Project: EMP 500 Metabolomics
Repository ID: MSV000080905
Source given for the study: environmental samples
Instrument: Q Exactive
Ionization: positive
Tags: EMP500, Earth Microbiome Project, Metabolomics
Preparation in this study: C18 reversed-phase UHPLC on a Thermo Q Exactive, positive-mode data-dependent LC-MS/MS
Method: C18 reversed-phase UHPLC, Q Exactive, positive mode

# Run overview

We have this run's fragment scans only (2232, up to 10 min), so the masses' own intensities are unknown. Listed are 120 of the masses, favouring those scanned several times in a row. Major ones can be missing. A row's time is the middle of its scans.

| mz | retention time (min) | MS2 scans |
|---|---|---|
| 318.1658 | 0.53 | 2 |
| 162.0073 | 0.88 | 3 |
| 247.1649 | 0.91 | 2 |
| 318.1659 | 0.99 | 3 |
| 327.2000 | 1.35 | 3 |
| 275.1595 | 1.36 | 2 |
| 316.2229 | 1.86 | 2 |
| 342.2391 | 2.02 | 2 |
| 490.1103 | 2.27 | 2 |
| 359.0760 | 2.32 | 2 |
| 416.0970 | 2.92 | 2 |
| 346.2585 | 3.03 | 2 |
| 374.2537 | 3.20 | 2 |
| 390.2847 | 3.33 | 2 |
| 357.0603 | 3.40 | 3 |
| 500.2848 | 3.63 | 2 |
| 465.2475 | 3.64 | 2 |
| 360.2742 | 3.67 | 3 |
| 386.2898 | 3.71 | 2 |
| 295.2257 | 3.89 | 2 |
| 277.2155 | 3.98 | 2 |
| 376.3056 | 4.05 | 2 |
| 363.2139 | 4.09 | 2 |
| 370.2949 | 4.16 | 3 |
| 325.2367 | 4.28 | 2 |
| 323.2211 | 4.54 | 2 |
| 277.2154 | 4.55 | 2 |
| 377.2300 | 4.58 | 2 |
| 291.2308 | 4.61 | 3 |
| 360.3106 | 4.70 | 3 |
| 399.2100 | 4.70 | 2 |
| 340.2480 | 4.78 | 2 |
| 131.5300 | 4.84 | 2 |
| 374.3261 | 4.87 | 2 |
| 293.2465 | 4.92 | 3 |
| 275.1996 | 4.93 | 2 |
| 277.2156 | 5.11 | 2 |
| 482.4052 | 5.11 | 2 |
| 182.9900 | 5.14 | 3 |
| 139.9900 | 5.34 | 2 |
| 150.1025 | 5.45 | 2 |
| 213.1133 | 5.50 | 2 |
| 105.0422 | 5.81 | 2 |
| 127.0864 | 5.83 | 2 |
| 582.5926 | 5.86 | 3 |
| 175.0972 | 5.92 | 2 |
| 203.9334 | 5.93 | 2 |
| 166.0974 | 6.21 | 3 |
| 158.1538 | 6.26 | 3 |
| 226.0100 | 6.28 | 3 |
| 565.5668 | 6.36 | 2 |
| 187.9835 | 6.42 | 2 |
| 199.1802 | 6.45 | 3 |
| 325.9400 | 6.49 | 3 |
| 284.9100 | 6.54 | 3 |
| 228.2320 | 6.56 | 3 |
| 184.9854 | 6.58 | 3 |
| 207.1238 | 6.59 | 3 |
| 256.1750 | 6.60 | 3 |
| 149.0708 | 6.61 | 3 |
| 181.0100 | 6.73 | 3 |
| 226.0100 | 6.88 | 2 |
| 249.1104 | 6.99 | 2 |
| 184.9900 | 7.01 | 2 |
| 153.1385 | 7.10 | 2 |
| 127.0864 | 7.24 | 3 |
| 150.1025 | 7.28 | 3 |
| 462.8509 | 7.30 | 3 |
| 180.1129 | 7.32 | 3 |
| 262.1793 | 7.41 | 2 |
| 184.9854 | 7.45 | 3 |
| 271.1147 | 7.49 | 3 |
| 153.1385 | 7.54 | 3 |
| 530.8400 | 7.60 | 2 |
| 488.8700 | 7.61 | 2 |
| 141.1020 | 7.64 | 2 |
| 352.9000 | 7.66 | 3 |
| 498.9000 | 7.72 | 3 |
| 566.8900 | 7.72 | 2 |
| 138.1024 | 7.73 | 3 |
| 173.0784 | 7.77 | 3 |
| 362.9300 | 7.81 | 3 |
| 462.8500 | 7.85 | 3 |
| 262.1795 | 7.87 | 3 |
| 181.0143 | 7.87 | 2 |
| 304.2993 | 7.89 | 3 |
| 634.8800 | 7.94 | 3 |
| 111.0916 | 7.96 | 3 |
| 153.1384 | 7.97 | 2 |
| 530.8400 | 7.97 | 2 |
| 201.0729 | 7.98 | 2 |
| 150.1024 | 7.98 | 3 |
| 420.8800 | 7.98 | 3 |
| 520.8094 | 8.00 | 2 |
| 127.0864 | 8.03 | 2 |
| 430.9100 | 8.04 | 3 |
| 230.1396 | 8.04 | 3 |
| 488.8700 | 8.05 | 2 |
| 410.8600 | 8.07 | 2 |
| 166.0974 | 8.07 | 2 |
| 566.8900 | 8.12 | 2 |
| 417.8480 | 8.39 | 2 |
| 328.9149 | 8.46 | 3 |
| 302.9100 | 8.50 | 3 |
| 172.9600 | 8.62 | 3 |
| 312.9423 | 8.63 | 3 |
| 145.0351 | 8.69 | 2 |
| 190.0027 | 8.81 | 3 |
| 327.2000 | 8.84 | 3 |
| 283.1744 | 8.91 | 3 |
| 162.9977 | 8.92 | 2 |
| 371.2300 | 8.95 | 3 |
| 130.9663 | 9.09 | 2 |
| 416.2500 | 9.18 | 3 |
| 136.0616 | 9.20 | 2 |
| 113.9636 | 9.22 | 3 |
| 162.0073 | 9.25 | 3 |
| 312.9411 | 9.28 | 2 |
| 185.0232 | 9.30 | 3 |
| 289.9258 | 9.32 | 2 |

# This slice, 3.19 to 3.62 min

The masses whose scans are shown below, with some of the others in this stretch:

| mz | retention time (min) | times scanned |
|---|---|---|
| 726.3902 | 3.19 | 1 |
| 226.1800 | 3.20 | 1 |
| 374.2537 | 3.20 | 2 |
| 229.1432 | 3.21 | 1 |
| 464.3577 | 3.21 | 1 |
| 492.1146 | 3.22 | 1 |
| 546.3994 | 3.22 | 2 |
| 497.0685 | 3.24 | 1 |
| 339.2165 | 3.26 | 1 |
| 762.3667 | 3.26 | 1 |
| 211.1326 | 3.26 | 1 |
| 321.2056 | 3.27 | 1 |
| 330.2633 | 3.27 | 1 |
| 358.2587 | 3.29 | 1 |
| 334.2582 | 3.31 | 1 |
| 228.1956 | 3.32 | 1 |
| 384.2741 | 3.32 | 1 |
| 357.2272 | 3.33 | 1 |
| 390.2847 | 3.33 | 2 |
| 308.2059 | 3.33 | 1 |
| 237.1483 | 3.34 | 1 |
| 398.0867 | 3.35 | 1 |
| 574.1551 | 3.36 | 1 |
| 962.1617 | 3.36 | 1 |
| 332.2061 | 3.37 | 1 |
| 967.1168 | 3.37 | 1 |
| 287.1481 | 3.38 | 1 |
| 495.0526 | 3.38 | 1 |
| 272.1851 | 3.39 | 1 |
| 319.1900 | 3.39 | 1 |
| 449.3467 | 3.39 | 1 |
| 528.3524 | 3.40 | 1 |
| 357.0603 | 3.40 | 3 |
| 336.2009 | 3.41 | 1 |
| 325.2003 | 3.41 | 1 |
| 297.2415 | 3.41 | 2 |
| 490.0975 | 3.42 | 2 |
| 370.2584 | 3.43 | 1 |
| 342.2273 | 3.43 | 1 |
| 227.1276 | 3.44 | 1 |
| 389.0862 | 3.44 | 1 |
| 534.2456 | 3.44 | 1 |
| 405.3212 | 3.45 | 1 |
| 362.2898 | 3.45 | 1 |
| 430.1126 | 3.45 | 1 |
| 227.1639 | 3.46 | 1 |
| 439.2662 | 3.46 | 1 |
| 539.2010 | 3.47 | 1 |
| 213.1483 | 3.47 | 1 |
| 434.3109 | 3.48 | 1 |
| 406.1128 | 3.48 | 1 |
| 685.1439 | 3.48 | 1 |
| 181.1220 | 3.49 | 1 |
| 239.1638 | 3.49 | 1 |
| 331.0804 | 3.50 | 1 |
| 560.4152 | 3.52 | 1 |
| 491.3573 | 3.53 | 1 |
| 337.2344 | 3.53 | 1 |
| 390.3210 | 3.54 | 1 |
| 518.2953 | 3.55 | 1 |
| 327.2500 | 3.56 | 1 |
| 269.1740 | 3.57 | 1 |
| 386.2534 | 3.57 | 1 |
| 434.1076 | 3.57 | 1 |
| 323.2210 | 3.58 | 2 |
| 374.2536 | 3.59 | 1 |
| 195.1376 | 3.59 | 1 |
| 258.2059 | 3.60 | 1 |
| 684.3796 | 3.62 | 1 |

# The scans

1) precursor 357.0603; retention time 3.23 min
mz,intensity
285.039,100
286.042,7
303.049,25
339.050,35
The ion is C18H13O8+. (p = 1.00).
Assigned peaks:
- m/z 285.039 C15H9O6+ loss of C3H4O2
- m/z 303.049 C15H11O7+ loss of C3H2O
- m/z 339.050 C18H11O7+ loss of H2O

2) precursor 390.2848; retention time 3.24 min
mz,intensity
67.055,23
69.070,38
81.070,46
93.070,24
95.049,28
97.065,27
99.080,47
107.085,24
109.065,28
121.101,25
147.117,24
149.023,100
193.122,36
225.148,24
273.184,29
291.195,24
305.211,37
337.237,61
The ion is C20H40NO6+. Another ion of the same compound would help confirm this. (p = 0.95).
Assigned peaks:
- m/z 67.055 C5H7+
- m/z 69.070 C5H9+
- m/z 81.070 C6H9+
- m/z 93.070 C7H9+
- m/z 95.049 C6H7O+
- m/z 97.065 C6H9O+
- m/z 99.080 C6H11O+
- m/z 107.085 C8H11+
- m/z 109.065 C7H9O+
- m/z 121.101 C9H13+
- m/z 147.117 C11H15+
- m/z 149.023 C8H5O3+
- m/z 193.122 C12H17O2+
- m/z 273.184 C18H25O2+
- m/z 291.195 C18H27O3+
- m/z 305.211 C19H29O3+
- m/z 337.237 C20H33O4+ loss of 2 H2O + NH3

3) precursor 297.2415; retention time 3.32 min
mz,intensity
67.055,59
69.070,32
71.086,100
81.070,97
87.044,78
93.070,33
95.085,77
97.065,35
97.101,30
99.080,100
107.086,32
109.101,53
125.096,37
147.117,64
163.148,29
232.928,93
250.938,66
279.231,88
The ion is C18H33O3+. (p = 1.00).
Assigned peaks:
- m/z 67.055 C5H7+
- m/z 69.070 C5H9+
- m/z 71.086 C5H11+
- m/z 81.070 C6H9+
- m/z 87.044 C4H7O2+
- m/z 93.070 C7H9+
- m/z 95.085 C7H11+
- m/z 97.065 C6H9O+
- m/z 97.101 C7H13+
- m/z 99.080 C6H11O+
- m/z 107.086 C8H11+
- m/z 109.101 C8H13+
- m/z 125.096 C8H13O+
- m/z 147.117 C11H15+
- m/z 163.148 C12H19+
- m/z 279.231 C18H31O2+ loss of H2O

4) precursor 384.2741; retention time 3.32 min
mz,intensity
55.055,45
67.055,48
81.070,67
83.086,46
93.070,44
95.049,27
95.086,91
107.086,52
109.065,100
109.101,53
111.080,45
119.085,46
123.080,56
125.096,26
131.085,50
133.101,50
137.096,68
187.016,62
Candidate ion formulas, none certain: C21H38NO5+, score 0.72. If C21H38NO5+: peaks explained: 137.096 C9H13O+, 133.101 C10H13+, 131.085 C10H11+, 125.096 C8H13O+, 123.080 C8H11O+, 119.085 C9H11+, 111.080 C7H11O+, 109.101 C8H13+, 109.065 C7H9O+, 107.086 C8H11+, 95.086 C7H11+, 95.049 C6H7O+, 93.070 C7H9+, 83.086 C6H11+, 81.070 C6H9+, 67.055 C5H7+, 55.055 C4H7+. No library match. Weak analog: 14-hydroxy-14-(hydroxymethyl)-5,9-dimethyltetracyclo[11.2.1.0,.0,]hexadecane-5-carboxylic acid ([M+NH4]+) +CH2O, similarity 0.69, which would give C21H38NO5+.

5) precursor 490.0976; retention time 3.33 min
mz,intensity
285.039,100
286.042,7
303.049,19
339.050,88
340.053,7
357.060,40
Likely Fumarprotocetraric Acid, Cc1cc(O)c(C=O)c2c1C(=O)Oc1c(COC(=O)C=CC(=O)O)c(O)c(C(=O)O)c(C)c1O2 (C22H16O12, [M+NH4]+). (p = 0.87). Likely class: Depsides and depsidones.
Assigned peaks:
- m/z 285.039 C15H9O6+
- m/z 303.049 C15H11O7+
- m/z 339.050 C18H11O7+
- m/z 357.060 C18H13O8+
Ranked candidates:
- Fumarprotocetraric Acid, Cc1cc(O)c(C=O)c2c1C(=O)Oc1c(COC(=O)C=CC(=O)O)c(O)c(C(=O)O)c(C)c1O2 as [M+NH4]+ (87%)
- Cc1cc(O)c(C=O)c2c1C(=O)Oc1c(CO)c(O)c(C(=O)NC(CC(=O)O)C(=O)O)c(C)c1O2 as [M+H]+ (in silico) (3%)
- other (10%)

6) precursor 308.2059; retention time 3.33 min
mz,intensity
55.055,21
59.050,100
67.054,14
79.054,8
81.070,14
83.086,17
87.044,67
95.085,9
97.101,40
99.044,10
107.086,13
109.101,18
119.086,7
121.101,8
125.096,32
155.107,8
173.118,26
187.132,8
Candidate ion formulas, none certain: C14H30NO6+, score 0.73. Top candidate: [M+NH4]+ of C14H26O6. If C14H30NO6+: assigned product ions: 187.132 C10H19O3+, 173.118 C9H17O3+, 155.107 C9H15O2+, 125.096 C8H13O+, 121.101 C9H13+, 119.086 C9H11+, 109.101 C8H13+, 107.086 C8H11+, 99.044 C5H7O2+, 97.101 C7H13+, 95.085 C7H11+, 87.044 C4H7O2+, 83.086 C6H11+, 81.070 C6H9+, 79.054 C6H7+, 67.054 C5H7+, 59.050 C3H7O+, 55.055 C4H7+. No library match.

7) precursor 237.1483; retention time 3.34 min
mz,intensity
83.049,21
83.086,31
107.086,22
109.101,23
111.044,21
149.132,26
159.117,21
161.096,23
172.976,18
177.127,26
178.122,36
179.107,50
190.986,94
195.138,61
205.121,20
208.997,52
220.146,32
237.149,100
C14H21O3+; most likely C14H20O3 as [M+H]+. No structure assigned. (p = 0.84).
Assigned peaks:
- m/z 83.049 C5H7O+
- m/z 83.086 C6H11+
- m/z 107.086 C8H11+
- m/z 109.101 C8H13+
- m/z 111.044 C6H7O2+
- m/z 149.132 C11H17+ loss of C3H4O3
- m/z 159.117 C12H15+ loss of C2H6O3
- m/z 161.096 C11H13O+ loss of C3H8O2
- m/z 177.127 C12H17O+ loss of C2H4O2
- m/z 179.107 C11H15O2+ loss of C3H6O
- m/z 195.138 C12H19O2+ loss of C2H2O
- m/z 205.121 C13H17O2+ loss of CH4O
- m/z 220.146 C14H20O2+•
- m/z 237.149 C14H21O3+ precursor
Ranked candidates for C14H20O3 [M+H]+:
- CC(=O)C=C(C)C12OOC(C=C1C)CC2(C)C (43%)
- 3-acetyl-6-methyl-6-(4-oxopentyl)cyclohex-2-en-1-one, CC(=O)CCCC1(C)CCC(C(C)=O)=CC1=O (7%)
- CC(=O)C=CC12OC1(C)C1(CCC2(C)C)CO1 (6%)
- CC(=O)C=CC1(C)C(=O)C2(CCC1(C)C)CO2 (3%)
- other (41%)

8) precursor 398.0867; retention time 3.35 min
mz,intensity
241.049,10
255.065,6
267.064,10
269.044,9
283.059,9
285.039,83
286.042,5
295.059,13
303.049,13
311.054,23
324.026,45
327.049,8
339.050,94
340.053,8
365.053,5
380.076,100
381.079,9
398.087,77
The ion is C20H16NO8+. (p = 0.95).
Assigned peaks:
- m/z 241.049 C14H9O4+
- m/z 255.065 C15H11O4+
- m/z 267.064 C16H11O4+
- m/z 269.044 C15H9O5+
- m/z 283.059 C16H11O5+
- m/z 285.039 C15H9O6+
- m/z 295.059 C17H11O5+
- m/z 303.049 C15H11O7+ loss of C5H5NO
- m/z 311.054 C17H11O6+ loss of C3H5NO2
- m/z 327.049 C17H11O7+ loss of C3H5NO
- m/z 339.050 C18H11O7+ loss of C2H5NO
- m/z 380.076 C20H14NO7+ loss of H2O
- m/z 398.087 C20H16NO8+ precursor

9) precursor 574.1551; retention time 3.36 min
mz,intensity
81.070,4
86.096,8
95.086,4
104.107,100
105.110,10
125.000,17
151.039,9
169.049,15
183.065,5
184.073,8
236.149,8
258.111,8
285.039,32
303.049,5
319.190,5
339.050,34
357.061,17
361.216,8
Fragments with one fitting formula: 104.107 C5H14NO+, 86.096 C5H12N+. Possible markers: 104.107 (choline). No confident formula. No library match.

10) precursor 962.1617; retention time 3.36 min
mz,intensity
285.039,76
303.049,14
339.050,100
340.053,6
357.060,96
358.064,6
Appears at about the same time as scan 5, and together they fit one molecule, C22H16O12, as [M+NH4]+ there and [2M+NH4]+ here. Likely Fumarprotocetraric Acid, Cc1cc(O)c(C=O)c2c1C(=O)Oc1c(COC(=O)C=CC(=O)O)c(O)c(C(=O)O)c(C)c1O2 (C22H16O12, [2M+NH4]+). (p = 0.84). Likely class: Depsides and depsidones. Another ion of the same compound would help confirm this.
Assigned peaks:
- m/z 285.039 C15H9O6+
- m/z 303.049 C15H11O7+
- m/z 339.050 C18H11O7+
- m/z 357.060 C18H13O8+

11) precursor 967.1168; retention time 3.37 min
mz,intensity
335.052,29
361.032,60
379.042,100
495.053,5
Likely Fumarprotocetraric Acid, Cc1cc(O)c(C=O)c2c1C(=O)Oc1c(COC(=O)C=CC(=O)O)c(O)c(C(=O)O)c(C)c1O2 (C22H16O12, [2M+Na]+). Another ion of the same compound would help confirm this. (p = 0.85).
Assigned peaks:
- m/z 335.052 C17H12NaO6+

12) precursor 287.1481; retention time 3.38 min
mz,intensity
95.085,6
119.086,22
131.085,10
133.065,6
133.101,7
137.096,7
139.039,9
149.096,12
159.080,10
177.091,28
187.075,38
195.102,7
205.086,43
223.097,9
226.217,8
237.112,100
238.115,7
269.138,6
C14H23O6+; most likely C14H22O6 as [M+H]+. No structure assigned. (p = 0.98).
Assigned peaks:
- m/z 95.085 C7H11+
- m/z 119.086 C9H11+
- m/z 131.085 C10H11+
- m/z 133.065 C9H9O+
- m/z 133.101 C10H13+
- m/z 137.096 C9H13O+
- m/z 139.039 C7H7O3+
- m/z 149.096 C10H13O+
- m/z 159.080 C11H11O+
- m/z 177.091 C11H13O2+
- m/z 187.075 C12H11O2+
- m/z 195.102 C11H15O3+ loss of C3H8O3
- m/z 205.086 C12H13O3+
- m/z 223.097 C12H15O4+
- m/z 237.112 C13H17O4+
- m/z 269.138 C14H21O5+ loss of H2O

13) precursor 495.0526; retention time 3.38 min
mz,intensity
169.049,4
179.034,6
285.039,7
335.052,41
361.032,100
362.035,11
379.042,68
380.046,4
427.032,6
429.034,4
Appears at about the same time as scan 5, and together they fit one molecule, C22H16O12, as [M+NH4]+ there and [M+Na]+ here. Best structure, with high confidence: Fumarprotocetraric Acid, Cc1cc(O)c(C=O)c2c1C(=O)Oc1c(COC(=O)C=CC(=O)O)c(O)c(C(=O)O)c(C)c1O2 (C22H16O12, [M+Na]+). (p = 0.91). Likely class: Depsides and depsidones.
Assigned peaks:
- m/z 169.049 C8H9O4+
- m/z 179.034 C9H7O4+
- m/z 335.052 C17H12NaO6+
- m/z 427.032 C20H11O11+ loss of C2H5NaO
Ranked candidates for C22H16O12 [M+Na]+:
- Fumarprotocetraric Acid, Cc1cc(O)c(C=O)c2c1C(=O)Oc1c(COC(=O)C=CC(=O)O)c(O)c(C(=O)O)c(C)c1O2 (91%)
- Cc1cc(O)c(C=O)c2c1C(=O)Oc1c(CC(=O)OC=CC(=O)O)c(O)c(C(=O)O)c(C)c1O2 (7%)
- other (2%)

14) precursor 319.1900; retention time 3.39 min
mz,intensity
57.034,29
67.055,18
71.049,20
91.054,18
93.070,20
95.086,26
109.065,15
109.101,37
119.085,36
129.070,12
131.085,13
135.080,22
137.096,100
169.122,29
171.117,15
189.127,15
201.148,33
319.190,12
The ion is C19H27O4+. (p = 1.00).
Assigned peaks:
- m/z 57.034 C3H5O+
- m/z 67.055 C5H7+
- m/z 71.049 C4H7O+
- m/z 91.054 C7H7+
- m/z 93.070 C7H9+
- m/z 95.086 C7H11+
- m/z 109.065 C7H9O+
- m/z 109.101 C8H13+
- m/z 119.085 C9H11+
- m/z 129.070 C10H9+
- m/z 131.085 C10H11+
- m/z 135.080 C9H11O+
- m/z 137.096 C9H13O+
- m/z 169.122 C10H17O2+
- m/z 171.117 C13H15+
- m/z 189.127 C13H17O+
- m/z 201.148 C11H21O3+
- m/z 319.190 C19H27O4+ precursor

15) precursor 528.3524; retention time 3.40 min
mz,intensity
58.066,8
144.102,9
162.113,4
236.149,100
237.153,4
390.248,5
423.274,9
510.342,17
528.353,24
Tentatively the lipid LDGTS 18:3;O2 (C28H49NO8, [M+H]+). (p = 0.74).
Assigned peaks:
- m/z 58.066 C3H8N+
- m/z 144.102 C7H14NO2+
- m/z 162.113 C7H16NO3+
- m/z 236.149 C10H22NO5+
- m/z 390.248 C19H36NO7+
- m/z 423.274 C24H39O6+
- m/z 510.342 C28H48NO7+ loss of H2O
- m/z 528.353 C28H50NO8+ precursor

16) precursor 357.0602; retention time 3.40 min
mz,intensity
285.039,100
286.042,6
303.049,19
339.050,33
The ion is C18H13O8+. (p = 1.00).
Assigned peaks:
- m/z 285.039 C15H9O6+ loss of C3H4O2
- m/z 303.049 C15H11O7+ loss of C3H2O
- m/z 339.050 C18H11O7+ loss of H2O

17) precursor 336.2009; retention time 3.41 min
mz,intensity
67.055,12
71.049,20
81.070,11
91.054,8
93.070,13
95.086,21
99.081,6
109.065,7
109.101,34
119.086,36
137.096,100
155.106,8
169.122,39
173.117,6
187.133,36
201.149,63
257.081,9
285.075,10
Best ion formula, uncertain: C15H30NO7+. (p = 0.63).
Assigned peaks:
- m/z 67.055 C5H7+
- m/z 71.049 C4H7O+
- m/z 81.070 C6H9+
- m/z 91.054 C7H7+
- m/z 93.070 C7H9+
- m/z 95.086 C7H11+
- m/z 99.081 C6H11O+
- m/z 109.065 C7H9O+
- m/z 109.101 C8H13+
- m/z 119.086 C9H11+
- m/z 137.096 C9H13O+
- m/z 155.106 C9H15O2+
- m/z 169.122 C10H17O2+
- m/z 173.117 C9H17O3+
- m/z 187.133 C10H19O3+
- m/z 201.149 C11H21O3+

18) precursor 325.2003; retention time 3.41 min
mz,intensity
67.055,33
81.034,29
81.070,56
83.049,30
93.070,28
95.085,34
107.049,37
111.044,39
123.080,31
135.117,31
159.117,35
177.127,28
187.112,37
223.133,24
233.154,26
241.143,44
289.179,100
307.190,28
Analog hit: FA 18:2;O3 | [M+H-H2O]+ | delta +13.9793 | +O -H2. Ion formula C18H29O5+. The formula is firmer than the structure.
Assigned peaks:
- m/z 67.055 C5H7+
- m/z 81.034 C5H5O+
- m/z 81.070 C6H9+
- m/z 83.049 C5H7O+
- m/z 93.070 C7H9+
- m/z 95.085 C7H11+
- m/z 107.049 C7H7O+
- m/z 111.044 C6H7O2+
- m/z 123.080 C8H11O+
- m/z 135.117 C10H15+
- m/z 159.117 C12H15+
- m/z 177.127 C12H17O+
- m/z 289.179 C18H25O3+ loss of 2 H2O
- m/z 307.190 C18H27O4+ loss of H2O

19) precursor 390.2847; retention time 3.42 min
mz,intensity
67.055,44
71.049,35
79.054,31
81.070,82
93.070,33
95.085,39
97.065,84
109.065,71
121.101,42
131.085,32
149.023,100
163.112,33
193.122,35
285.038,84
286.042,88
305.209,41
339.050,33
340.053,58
Best ion formula, uncertain: C20H40NO6+. This spectrum alone may not be enough to confirm it. (p = 0.54).
Assigned peaks:
- m/z 67.055 C5H7+
- m/z 71.049 C4H7O+
- m/z 79.054 C6H7+
- m/z 81.070 C6H9+
- m/z 93.070 C7H9+
- m/z 95.085 C7H11+
- m/z 97.065 C6H9O+
- m/z 109.065 C7H9O+
- m/z 121.101 C9H13+
- m/z 131.085 C10H11+
- m/z 149.023 C8H5O3+
- m/z 163.112 C11H15O+
- m/z 193.122 C12H17O2+
- m/z 305.209 C19H29O3+

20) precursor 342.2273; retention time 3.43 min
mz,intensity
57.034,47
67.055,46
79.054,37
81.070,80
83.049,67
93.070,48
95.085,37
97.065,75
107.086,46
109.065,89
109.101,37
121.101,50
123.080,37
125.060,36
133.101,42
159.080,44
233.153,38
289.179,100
C18H32NO5+; most likely C18H28O5 as [M+NH4]+. No structure assigned. (p = 0.98).
Assigned peaks:
- m/z 57.034 C3H5O+
- m/z 67.055 C5H7+
- m/z 79.054 C6H7+
- m/z 81.070 C6H9+
- m/z 83.049 C5H7O+
- m/z 93.070 C7H9+
- m/z 95.085 C7H11+
- m/z 97.065 C6H9O+
- m/z 107.086 C8H11+
- m/z 109.065 C7H9O+
- m/z 109.101 C8H13+
- m/z 121.101 C9H13+
- m/z 123.080 C8H11O+
- m/z 125.060 C7H9O2+
- m/z 133.101 C10H13+
- m/z 159.080 C11H11O+
- m/z 233.153 C15H21O2+
- m/z 289.179 C18H25O3+ loss of 2 H2O + NH3

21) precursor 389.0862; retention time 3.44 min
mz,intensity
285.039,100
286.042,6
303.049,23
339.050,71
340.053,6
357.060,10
Likely 9'-methylprotocetraric acid, COCc1c(O)c(C(=O)O)c(C)c2c1OC(=O)c1c(C)cc(O)c(C=O)c1O2 or a close isomer (C19H16O9, [M+H]+). (p = 0.76).
Assigned peaks:
- m/z 285.039 C15H9O6+
- m/z 303.049 C15H11O7+ loss of C4H6O2
- m/z 339.050 C18H11O7+
- m/z 357.060 C18H13O8+ loss of CH4O
Ranked candidates for C19H16O9 [M+H]+:
- 9'-methylprotocetraric acid, COCc1c(O)c(C(=O)O)c(C)c2c1OC(=O)c1c(C)cc(O)c(C=O)c1O2 (44%)
- other (56%)

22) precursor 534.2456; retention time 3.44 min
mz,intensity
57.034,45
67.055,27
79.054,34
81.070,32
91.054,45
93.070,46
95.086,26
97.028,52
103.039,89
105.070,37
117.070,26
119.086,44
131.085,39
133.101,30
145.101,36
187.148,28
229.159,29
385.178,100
C25H41ClNO9+; most likely C25H37ClO9 as [M+NH4]+. No structure assigned. Another ion of the same compound would help confirm this. (p = 0.86).
Assigned peaks:
- m/z 57.034 C3H5O+
- m/z 67.055 C5H7+
- m/z 79.054 C6H7+
- m/z 81.070 C6H9+
- m/z 91.054 C7H7+
- m/z 93.070 C7H9+
- m/z 95.086 C7H11+
- m/z 97.028 C5H5O2+
- m/z 103.039 C4H7O3+
- m/z 105.070 C8H9+
- m/z 117.070 C9H9+
- m/z 119.086 C9H11+
- m/z 131.085 C10H11+
- m/z 133.101 C10H13+
- m/z 145.101 C11H13+
- m/z 187.148 C14H19+
- m/z 229.159 C16H21O+
- m/z 385.178 C20H30ClO5+

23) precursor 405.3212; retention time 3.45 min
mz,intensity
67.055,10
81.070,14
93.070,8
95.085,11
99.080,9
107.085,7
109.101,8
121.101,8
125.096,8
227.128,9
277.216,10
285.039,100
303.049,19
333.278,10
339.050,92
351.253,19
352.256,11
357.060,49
C22H45O6+; most likely C22H44O6 as [M+H]+. No structure assigned. Some main peaks are unassigned, so the spectrum may be mixed.

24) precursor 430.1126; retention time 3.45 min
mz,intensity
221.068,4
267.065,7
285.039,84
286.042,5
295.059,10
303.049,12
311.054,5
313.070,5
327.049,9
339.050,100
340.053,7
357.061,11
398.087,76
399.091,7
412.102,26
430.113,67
C21H20NO9+; most likely C21H19NO9 as [M+H]+. No structure assigned. (p = 0.74). Likely class: Depsides and depsidones.
Assigned peaks:
- m/z 267.065 C16H11O4+
- m/z 285.039 C15H9O6+
- m/z 295.059 C17H11O5+
- m/z 303.049 C15H11O7+
- m/z 311.054 C17H11O6+
- m/z 313.070 C17H13O6+
- m/z 327.049 C17H11O7+
- m/z 339.050 C18H11O7+ loss of C3H9NO2
- m/z 357.061 C18H13O8+ loss of C3H7NO
- m/z 398.087 C20H16NO8+ loss of CH4O
- m/z 412.102 C21H18NO8+ loss of H2O
- m/z 430.113 C21H20NO9+ precursor

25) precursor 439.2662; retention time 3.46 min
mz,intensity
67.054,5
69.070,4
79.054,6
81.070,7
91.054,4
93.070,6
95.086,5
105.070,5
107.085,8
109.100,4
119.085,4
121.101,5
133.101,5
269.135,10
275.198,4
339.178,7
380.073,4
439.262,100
Fragments with one fitting formula: 133.101 C10H13+, 121.101 C9H13+, 119.085 C9H11+, 107.085 C8H11+, 105.070 C8H9+, 95.086 C7H11+, 93.070 C7H9+, 91.054 C7H7+, 81.070 C6H9+, 79.054 C6H7+, 69.070 C5H9+, 67.054 C5H7+. Possible markers: 91.054 (benzyl or tropylium). Candidate ion formulas, none certain: C22H40NaO7+, score 0.13. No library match.

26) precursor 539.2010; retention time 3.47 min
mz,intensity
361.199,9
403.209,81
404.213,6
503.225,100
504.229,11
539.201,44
Elutes with scan 22, and the two masses fit one molecule, C25H37ClO9, as [M+NH4]+ there and [M+Na]+ here. The ion is then C25H37ClNaO9+.
Assigned peaks:
- m/z 503.225 C25H36NaO9+ loss of HCl
- m/z 539.201 C25H37ClNaO9+ precursor

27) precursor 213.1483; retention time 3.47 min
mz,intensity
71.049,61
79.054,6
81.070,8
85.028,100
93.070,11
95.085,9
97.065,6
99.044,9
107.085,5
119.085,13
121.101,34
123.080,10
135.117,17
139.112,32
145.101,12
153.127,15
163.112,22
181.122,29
C12H21O3+; most likely C12H20O3 as [M+H]+. No structure assigned. (p = 0.96).
Assigned peaks:
- m/z 71.049 C4H7O+
- m/z 79.054 C6H7+
- m/z 81.070 C6H9+
- m/z 85.028 C4H5O2+
- m/z 93.070 C7H9+
- m/z 95.085 C7H11+
- m/z 97.065 C6H9O+
- m/z 99.044 C5H7O2+
- m/z 107.085 C8H11+
- m/z 119.085 C9H11+
- m/z 121.101 C9H13+ loss of C3H8O3
- m/z 123.080 C8H11O+ loss of C4H10O2
- m/z 135.117 C10H15+ loss of C2H6O3
- m/z 139.112 C9H15O+ loss of C3H6O2
- m/z 145.101 C11H13+
- m/z 153.127 C10H17O+ loss of C2H4O2
- m/z 163.112 C11H15O+
- m/z 181.122 C11H17O2+ loss of CH4O

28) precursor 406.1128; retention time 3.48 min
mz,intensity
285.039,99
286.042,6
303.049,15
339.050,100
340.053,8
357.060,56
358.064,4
Appears at about the same time as scan 21, and the two masses fit one molecule, C19H16O9, as [M+H]+ there and [M+NH4]+ here. Tentatively 9'-methylprotocetraric acid, COCc1c(O)c(C(=O)O)c(C)c2c1OC(=O)c1c(C)cc(O)c(C=O)c1O2 (C19H16O9, [M+NH4]+). (p = 0.52).
Assigned peaks:
- m/z 285.039 C15H9O6+
- m/z 303.049 C15H11O7+
- m/z 339.050 C18H11O7+
- m/z 357.060 C18H13O8+
Ranked candidates for C19H16O9 [M+NH4]+:
- 9'-methylprotocetraric acid, COCc1c(O)c(C(=O)O)c(C)c2c1OC(=O)c1c(C)cc(O)c(C=O)c1O2 (52%)
- other (48%)

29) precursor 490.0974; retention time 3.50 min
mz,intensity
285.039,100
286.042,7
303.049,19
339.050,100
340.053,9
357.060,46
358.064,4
Likely Fumarprotocetraric Acid, Cc1cc(O)c(C=O)c2c1C(=O)Oc1c(COC(=O)C=CC(=O)O)c(O)c(C(=O)O)c(C)c1O2 (C22H16O12, [M+NH4]+). (p = 0.87). Likely class: Depsides and depsidones.
Assigned peaks:
- m/z 285.039 C15H9O6+
- m/z 303.049 C15H11O7+
- m/z 339.050 C18H11O7+
- m/z 357.060 C18H13O8+
Ranked candidates:
- Fumarprotocetraric Acid, Cc1cc(O)c(C=O)c2c1C(=O)Oc1c(COC(=O)C=CC(=O)O)c(O)c(C(=O)O)c(C)c1O2 as [M+NH4]+ (87%)
- Cc1cc(O)c(C=O)c2c1C(=O)Oc1c(CO)c(O)c(C(=O)NC(CC(=O)O)C(=O)O)c(C)c1O2 as [M+H]+ (in silico) (3%)
- other (10%)

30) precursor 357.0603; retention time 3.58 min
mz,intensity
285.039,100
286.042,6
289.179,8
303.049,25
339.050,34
The ion is C18H13O8+. (p = 1.00).
Assigned peaks:
- m/z 285.039 C15H9O6+ loss of C3H4O2
- m/z 303.049 C15H11O7+ loss of C3H2O
- m/z 339.050 C18H11O7+ loss of H2O

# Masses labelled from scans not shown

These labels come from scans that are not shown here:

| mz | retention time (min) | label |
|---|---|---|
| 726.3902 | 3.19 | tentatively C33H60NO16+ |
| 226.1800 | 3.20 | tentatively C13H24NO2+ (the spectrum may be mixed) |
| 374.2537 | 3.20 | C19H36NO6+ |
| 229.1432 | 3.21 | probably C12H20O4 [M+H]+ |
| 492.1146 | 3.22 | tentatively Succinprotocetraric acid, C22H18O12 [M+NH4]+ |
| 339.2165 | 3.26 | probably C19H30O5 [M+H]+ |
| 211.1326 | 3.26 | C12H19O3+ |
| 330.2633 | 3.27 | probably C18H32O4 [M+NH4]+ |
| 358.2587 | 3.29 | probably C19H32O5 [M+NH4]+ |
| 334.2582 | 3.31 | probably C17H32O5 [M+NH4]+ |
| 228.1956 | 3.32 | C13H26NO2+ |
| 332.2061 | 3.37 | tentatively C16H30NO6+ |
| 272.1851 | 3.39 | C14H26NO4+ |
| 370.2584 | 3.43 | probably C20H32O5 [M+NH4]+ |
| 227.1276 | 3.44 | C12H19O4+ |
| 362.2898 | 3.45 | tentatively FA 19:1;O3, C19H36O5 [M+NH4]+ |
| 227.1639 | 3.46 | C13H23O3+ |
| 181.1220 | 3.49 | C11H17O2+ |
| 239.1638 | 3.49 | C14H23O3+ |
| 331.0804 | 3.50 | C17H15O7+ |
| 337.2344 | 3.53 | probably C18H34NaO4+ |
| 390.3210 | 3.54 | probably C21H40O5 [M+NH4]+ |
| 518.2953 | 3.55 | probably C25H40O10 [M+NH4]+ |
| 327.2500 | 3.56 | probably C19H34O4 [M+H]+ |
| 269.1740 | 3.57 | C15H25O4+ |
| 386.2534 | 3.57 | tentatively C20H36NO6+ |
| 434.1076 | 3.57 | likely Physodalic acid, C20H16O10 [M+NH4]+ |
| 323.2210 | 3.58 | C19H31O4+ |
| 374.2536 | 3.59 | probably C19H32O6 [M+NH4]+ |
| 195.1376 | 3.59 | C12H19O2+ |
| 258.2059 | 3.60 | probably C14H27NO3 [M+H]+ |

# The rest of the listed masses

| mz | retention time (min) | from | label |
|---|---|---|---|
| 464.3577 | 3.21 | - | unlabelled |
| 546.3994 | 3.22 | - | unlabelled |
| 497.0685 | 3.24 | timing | probably [M+Na]+ of the molecule that gives 492.1146 (tentatively Succinprotocetraric acid) |
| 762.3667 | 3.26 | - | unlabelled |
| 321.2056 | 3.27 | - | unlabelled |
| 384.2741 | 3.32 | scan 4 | unlabelled |
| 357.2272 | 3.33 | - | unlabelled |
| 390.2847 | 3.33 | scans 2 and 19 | probably C20H40NO6+ |
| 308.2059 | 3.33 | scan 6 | unlabelled |
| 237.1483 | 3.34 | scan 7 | probably C14H20O3 [M+H]+ |
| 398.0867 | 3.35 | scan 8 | C20H16NO8+ |
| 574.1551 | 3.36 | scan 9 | unlabelled |
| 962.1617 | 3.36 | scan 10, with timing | probably [2M+NH4]+ of the molecule that gives 490.0975 (likely Fumarprotocetraric Acid) |
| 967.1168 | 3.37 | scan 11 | likely Fumarprotocetraric Acid, C22H16O12 [2M+Na]+ |
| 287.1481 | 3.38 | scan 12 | probably C14H22O6 [M+H]+ |
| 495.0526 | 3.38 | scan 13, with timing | probably [M+Na]+ of the molecule that gives 490.0975 (likely Fumarprotocetraric Acid) |
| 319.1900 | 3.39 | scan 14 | C19H27O4+ |
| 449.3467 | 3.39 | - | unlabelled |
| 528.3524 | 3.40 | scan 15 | tentatively LDGTS 18:3;O2, C28H49NO8 [M+H]+ |
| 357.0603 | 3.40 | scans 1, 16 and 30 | C18H13O8+ |
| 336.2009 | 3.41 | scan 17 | tentatively C15H30NO7+ |
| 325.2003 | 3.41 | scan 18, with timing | probably [M+H]+ of the molecule that gives 342.2273 (C18H28O5) |
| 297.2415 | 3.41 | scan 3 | C18H33O3+ |
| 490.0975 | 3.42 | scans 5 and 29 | likely Fumarprotocetraric Acid, C22H16O12 [M+NH4]+ |
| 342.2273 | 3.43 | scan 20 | probably C18H28O5 [M+NH4]+ |
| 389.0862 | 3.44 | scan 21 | likely 9'-methylprotocetraric acid or an isomer, C19H16O9 [M+H]+ |
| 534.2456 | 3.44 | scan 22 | probably C25H37ClO9 [M+NH4]+ |
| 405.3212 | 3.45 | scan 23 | probably C22H44O6 [M+H]+ (the spectrum may be mixed) |
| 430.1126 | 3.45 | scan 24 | probably C21H19NO9 [M+H]+ |
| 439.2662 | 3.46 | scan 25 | unlabelled |
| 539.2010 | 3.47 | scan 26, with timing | probably [M+Na]+ of the molecule that gives 534.2456 (C25H37ClO9) |
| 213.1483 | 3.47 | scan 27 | probably C12H20O3 [M+H]+ |
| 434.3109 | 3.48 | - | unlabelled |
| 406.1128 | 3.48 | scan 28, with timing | probably [M+NH4]+ of the molecule that gives 389.0862 (likely 9'-methylprotocetraric acid or an isomer) |
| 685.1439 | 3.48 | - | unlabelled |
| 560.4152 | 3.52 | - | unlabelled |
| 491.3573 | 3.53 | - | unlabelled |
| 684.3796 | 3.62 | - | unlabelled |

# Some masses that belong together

- At 3.22 min, 2 masses probably come from one molecule, tentatively Succinprotocetraric acid (C22H18O12): 492.1146 [M+NH4]+ and 497.0685 [M+Na]+.
- At 3.42 min, 3 masses probably come from one molecule, likely Fumarprotocetraric Acid (C22H16O12): 490.0975 [M+NH4]+, 495.0526 [M+Na]+ and 962.1617 [2M+NH4]+.
- At 3.43 min, 2 masses probably come from one molecule, C18H28O5: 342.2273 [M+NH4]+ and 325.2003 [M+H]+.
- At 3.44 min, 2 masses probably come from one molecule, likely 9'-methylprotocetraric acid or an isomer (C19H16O9): 389.0862 [M+H]+ and 406.1128 [M+NH4]+.
- At 3.44 min, 2 masses probably come from one molecule, C25H37ClO9: 534.2456 [M+NH4]+ and 539.2010 [M+Na]+.